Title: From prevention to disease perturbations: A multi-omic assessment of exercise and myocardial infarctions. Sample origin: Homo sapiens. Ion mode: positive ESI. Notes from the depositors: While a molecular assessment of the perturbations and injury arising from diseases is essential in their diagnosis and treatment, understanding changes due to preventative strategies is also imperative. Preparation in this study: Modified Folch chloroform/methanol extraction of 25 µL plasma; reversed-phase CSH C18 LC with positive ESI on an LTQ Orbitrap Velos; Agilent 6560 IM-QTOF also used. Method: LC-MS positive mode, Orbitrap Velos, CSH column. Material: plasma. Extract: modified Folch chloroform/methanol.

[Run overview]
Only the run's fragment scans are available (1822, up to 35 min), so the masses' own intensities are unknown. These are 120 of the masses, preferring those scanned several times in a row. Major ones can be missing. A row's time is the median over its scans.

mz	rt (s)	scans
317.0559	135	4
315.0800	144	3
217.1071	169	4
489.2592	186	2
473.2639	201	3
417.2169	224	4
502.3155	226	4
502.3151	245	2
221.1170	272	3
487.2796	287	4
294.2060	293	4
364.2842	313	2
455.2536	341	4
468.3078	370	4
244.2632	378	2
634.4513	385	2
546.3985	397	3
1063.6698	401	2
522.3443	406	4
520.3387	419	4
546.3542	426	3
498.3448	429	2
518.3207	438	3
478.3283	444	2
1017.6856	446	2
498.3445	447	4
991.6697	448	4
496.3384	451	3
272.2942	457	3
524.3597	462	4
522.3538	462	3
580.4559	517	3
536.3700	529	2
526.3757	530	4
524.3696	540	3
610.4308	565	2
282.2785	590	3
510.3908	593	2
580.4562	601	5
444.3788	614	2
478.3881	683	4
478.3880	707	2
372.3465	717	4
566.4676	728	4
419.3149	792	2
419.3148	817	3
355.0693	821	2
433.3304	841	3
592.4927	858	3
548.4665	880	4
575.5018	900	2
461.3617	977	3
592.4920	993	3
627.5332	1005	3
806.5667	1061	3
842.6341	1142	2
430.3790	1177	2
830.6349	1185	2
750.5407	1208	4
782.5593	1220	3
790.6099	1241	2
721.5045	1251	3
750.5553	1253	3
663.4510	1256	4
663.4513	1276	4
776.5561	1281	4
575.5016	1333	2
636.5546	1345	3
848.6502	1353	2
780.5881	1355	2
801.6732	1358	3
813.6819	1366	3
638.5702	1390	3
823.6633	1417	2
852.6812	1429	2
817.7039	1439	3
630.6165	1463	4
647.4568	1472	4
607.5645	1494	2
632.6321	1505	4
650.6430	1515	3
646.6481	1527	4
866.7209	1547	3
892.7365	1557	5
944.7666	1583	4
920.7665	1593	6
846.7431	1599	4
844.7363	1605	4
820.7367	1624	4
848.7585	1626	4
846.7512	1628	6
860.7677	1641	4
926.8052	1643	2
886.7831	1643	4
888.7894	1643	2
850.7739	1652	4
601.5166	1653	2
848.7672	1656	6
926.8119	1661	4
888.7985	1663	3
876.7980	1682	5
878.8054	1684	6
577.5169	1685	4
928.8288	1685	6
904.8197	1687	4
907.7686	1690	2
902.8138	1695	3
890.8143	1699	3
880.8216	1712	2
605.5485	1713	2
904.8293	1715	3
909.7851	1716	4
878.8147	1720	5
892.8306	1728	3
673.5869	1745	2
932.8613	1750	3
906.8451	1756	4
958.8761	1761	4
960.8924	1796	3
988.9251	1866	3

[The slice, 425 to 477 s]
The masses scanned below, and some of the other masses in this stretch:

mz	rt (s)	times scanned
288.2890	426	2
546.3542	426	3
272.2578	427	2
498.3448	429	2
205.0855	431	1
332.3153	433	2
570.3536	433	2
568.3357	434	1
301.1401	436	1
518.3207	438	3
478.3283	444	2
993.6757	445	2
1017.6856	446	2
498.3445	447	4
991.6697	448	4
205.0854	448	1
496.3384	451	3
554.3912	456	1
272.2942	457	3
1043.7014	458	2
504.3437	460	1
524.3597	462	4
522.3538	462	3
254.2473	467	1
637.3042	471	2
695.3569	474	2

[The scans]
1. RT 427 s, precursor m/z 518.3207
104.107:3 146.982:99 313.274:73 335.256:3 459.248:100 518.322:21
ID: A weak lead: LPC 16:0, C24H50NO7P, [M+Na]+. Estimated probability 0.64.
Annotated peaks: 518.322: C24H50NNaO7P+ (precursor) | 459.248: C21H41NaO7P+ loss of C3H9N | 313.274: C19H37O3+ | 146.982: C2H5NaO4P+

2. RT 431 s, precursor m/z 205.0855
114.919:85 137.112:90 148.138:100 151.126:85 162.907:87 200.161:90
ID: Best ion formula, uncertain: C12H13O3+.

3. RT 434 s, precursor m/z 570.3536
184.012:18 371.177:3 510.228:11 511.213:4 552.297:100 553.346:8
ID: Best ion formula, uncertain: C30H53NO7P+. This scan alone may not settle the call. Some main peaks are unassigned, so the spectrum may be mixed.

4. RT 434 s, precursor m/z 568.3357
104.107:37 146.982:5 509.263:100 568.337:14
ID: Ion C28H52NNaO7P+, likely [M+Na]+ of C28H52NO7P; structure open. Estimated probability 0.92.
Annotated peaks: 568.337: C28H52NNaO7P+ (precursor) | 509.263: C25H43NaO7P+ loss of C3H9N | 146.982: C2H5NaO4P+ | 104.107: C5H14NO+

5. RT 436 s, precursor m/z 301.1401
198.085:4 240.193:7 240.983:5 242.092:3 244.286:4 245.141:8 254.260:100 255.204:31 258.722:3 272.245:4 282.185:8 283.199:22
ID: Ion formula C16H22NaO4+; adduct and structure open. This scan alone may not settle the call.

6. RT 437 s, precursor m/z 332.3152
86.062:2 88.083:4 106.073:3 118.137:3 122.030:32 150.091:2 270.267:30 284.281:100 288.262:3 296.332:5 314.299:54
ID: Best ion formula, uncertain: C19H42NO3+. This scan alone may not settle the call. Some main peaks are unassigned, so the spectrum may be mixed.

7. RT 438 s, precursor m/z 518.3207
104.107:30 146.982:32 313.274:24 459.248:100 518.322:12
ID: Probably LPC 16:0, C24H50NO7P, as [M+Na]+. Estimated probability 0.72.
Annotated peaks: 518.322: C24H50NNaO7P+ (precursor) | 459.248: C21H41NaO7P+ loss of C3H9N | 313.274: C19H37O3+ | 146.982: C2H5NaO4P+ | 104.107: C5H14NO+

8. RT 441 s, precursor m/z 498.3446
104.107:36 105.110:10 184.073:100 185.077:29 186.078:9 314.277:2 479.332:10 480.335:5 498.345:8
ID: Ion formula C24H51NO7P+; adduct and structure open. The selected precursor is its M+2 isotope peak. Estimated probability 0.91.

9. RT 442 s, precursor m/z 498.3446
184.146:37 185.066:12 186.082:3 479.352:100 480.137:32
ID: Ion formula C24H51NO7P+; adduct and structure open. The selected precursor is its M+2 isotope peak.

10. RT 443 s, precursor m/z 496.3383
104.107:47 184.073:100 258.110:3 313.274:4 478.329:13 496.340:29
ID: Level 3: LPC 16:0 | C24H50NO7P | [M+H]+.
Annotated peaks: 496.340: C24H51NO7P+ (precursor) | 478.329: C24H49NO6P+ loss of H2O | 184.073: C5H15NO4P+ | 104.107: C5H14NO+

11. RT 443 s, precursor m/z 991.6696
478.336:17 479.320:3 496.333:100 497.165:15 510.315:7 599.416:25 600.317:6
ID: Elutes with scan 10, and together they fit one molecule, C24H50NO7P, as [M+H]+ there and [2M+H]+ here. So this ion is probably C48H101N2O14P2+.

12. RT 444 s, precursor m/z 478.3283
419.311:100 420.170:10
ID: Ion formula C24H49NO6P+; adduct and structure open. This scan alone may not settle the call.

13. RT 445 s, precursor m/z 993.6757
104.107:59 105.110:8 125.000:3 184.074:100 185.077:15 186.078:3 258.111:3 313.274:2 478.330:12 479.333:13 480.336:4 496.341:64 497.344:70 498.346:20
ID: Best ion formula, uncertain: C48H101N2O14P2+. The selected precursor is its M+2 isotope peak. Estimated probability 0.84.

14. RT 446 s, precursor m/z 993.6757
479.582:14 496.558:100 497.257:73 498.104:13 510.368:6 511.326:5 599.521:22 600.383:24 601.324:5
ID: Ion formula C48H101N2O14P2+; adduct and structure open. The selected precursor is its M+2 isotope peak.

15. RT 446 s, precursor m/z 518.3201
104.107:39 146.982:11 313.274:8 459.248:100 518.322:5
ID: Probably LPC 16:0, C24H50NO7P, as [M+Na]+. Estimated probability 0.73.
Annotated peaks: 518.322: C24H50NNaO7P+ (precursor) | 459.248: C21H41NaO7P+ loss of C3H9N | 313.274: C19H37O3+ | 146.982: C2H5NaO4P+ | 104.107: C5H14NO+

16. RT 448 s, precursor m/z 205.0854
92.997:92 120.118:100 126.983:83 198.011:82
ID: Best ion formula, uncertain: C12H13O3+.

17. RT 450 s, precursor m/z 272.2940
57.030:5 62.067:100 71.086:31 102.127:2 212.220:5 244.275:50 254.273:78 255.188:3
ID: Best ion formula, uncertain: C17H38NO+. This scan alone may not settle the call.

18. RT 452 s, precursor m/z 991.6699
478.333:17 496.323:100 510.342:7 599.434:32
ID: Comes out with scan 10, and the two masses fit one molecule, C24H50NO7P, as [M+H]+ there and [2M+H]+ here. That would make the ion C48H101N2O14P2+.
Annotated peaks: 599.434: C30H63O11+

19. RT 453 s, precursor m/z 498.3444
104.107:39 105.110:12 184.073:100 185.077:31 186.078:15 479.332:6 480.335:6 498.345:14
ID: Best ion formula, uncertain: C24H51NO7P+. The selected precursor is its M+2 isotope peak. Estimated probability 0.85.

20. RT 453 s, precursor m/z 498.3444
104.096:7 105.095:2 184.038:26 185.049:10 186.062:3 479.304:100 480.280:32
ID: Best ion formula, uncertain: C24H51NO7P+. The selected precursor is its M+2 isotope peak.

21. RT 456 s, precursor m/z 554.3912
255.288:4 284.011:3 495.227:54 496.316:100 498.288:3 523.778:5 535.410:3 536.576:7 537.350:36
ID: Best ion formula, uncertain: C26H57N3O7P+. This scan alone may not settle the call.

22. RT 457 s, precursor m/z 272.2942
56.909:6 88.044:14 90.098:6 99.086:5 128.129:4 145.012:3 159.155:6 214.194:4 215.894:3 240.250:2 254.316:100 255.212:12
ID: Best ion formula, uncertain: C17H38NO+. This scan alone may not settle the call. Some main peaks are unassigned, so the spectrum may be mixed.

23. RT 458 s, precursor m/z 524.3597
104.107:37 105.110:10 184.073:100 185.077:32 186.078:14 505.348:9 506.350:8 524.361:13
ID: Best ion formula, uncertain: C26H53NO7P+. Estimated probability 0.88. Likely class: Glycerophospholipids. The selected precursor is its M+2 isotope peak.

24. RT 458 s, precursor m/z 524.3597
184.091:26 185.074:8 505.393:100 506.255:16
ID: Best ion formula, uncertain: C26H53NO7P+. The selected precursor is its M+2 isotope peak.

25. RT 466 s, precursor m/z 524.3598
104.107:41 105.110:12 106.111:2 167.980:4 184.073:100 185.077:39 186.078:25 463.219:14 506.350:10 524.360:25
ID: Ion formula C26H53NO7P+; adduct and structure open. The selected precursor is its M+2 isotope peak. Estimated probability 0.94.

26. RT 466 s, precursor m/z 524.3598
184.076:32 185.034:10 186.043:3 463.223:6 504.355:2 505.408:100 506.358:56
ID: Best ion formula, uncertain: C26H53NO7P+. The selected precursor is its M+2 isotope peak.

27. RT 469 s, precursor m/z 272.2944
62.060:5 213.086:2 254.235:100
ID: Best ion formula, uncertain: C17H38NO+. This scan alone may not settle the call.

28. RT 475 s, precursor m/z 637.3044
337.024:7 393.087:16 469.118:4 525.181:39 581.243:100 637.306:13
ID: Formula candidates: C29H49O15+ 0.88. Top candidate: [M+H]+ of C29H48O15. Assuming C29H49O15+: assigned ions: 581.243 C25H41O15+, 525.181 C21H33O15+, 469.118 C17H25O15+, 393.087 C11H21O15+. Precursor loses C4H8 to 581.243.

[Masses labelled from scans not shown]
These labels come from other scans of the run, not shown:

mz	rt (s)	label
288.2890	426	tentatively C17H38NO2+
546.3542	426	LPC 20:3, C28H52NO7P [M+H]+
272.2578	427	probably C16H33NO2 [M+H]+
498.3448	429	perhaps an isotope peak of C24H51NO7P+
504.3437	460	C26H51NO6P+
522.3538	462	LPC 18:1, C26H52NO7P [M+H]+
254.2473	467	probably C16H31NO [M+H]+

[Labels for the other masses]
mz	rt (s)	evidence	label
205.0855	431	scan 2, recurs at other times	tentatively C12H13O3+ (perhaps background, or a peak's tail)
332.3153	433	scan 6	tentatively C19H42NO3+ (the spectrum may be mixed)
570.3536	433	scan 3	tentatively C30H53NO7P+ (the spectrum may be mixed)
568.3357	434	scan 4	probably C28H52NO7P [M+Na]+
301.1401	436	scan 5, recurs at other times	probably C16H22NaO4+ (perhaps background, or a peak's tail)
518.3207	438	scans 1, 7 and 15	likely LPC 16:0, C24H50NO7P [M+Na]+
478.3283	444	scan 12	probably C24H49NO6P+
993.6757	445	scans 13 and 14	perhaps an isotope peak of C48H101N2O14P2+
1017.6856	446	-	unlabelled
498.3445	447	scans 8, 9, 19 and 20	perhaps an isotope peak of C24H51NO7P+
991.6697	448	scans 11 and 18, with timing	probably [2M+H]+ of the molecule that gives 496.3384 (LPC 16:0)
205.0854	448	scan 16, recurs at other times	tentatively C12H13O3+ (perhaps background, or a peak's tail)
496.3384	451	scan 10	LPC 16:0, C24H50NO7P [M+H]+
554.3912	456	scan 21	tentatively C26H57N3O7P+
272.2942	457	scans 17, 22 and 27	tentatively C17H38NO+
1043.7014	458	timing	probably [2M+H]+ of the molecule that gives 522.3538 (LPC 18:1)
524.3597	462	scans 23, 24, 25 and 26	perhaps an isotope peak of C26H53NO7P+
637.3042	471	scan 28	unlabelled
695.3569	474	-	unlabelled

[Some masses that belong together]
- At 451 s, 2 masses probably come from one molecule, LPC 16:0 (C24H50NO7P): 496.3384 [M+H]+ and 991.6697 [2M+H]+.
- At 462 s, 2 masses probably come from one molecule, LPC 18:1 (C26H52NO7P): 522.3538 [M+H]+ and 1043.7014 [2M+H]+.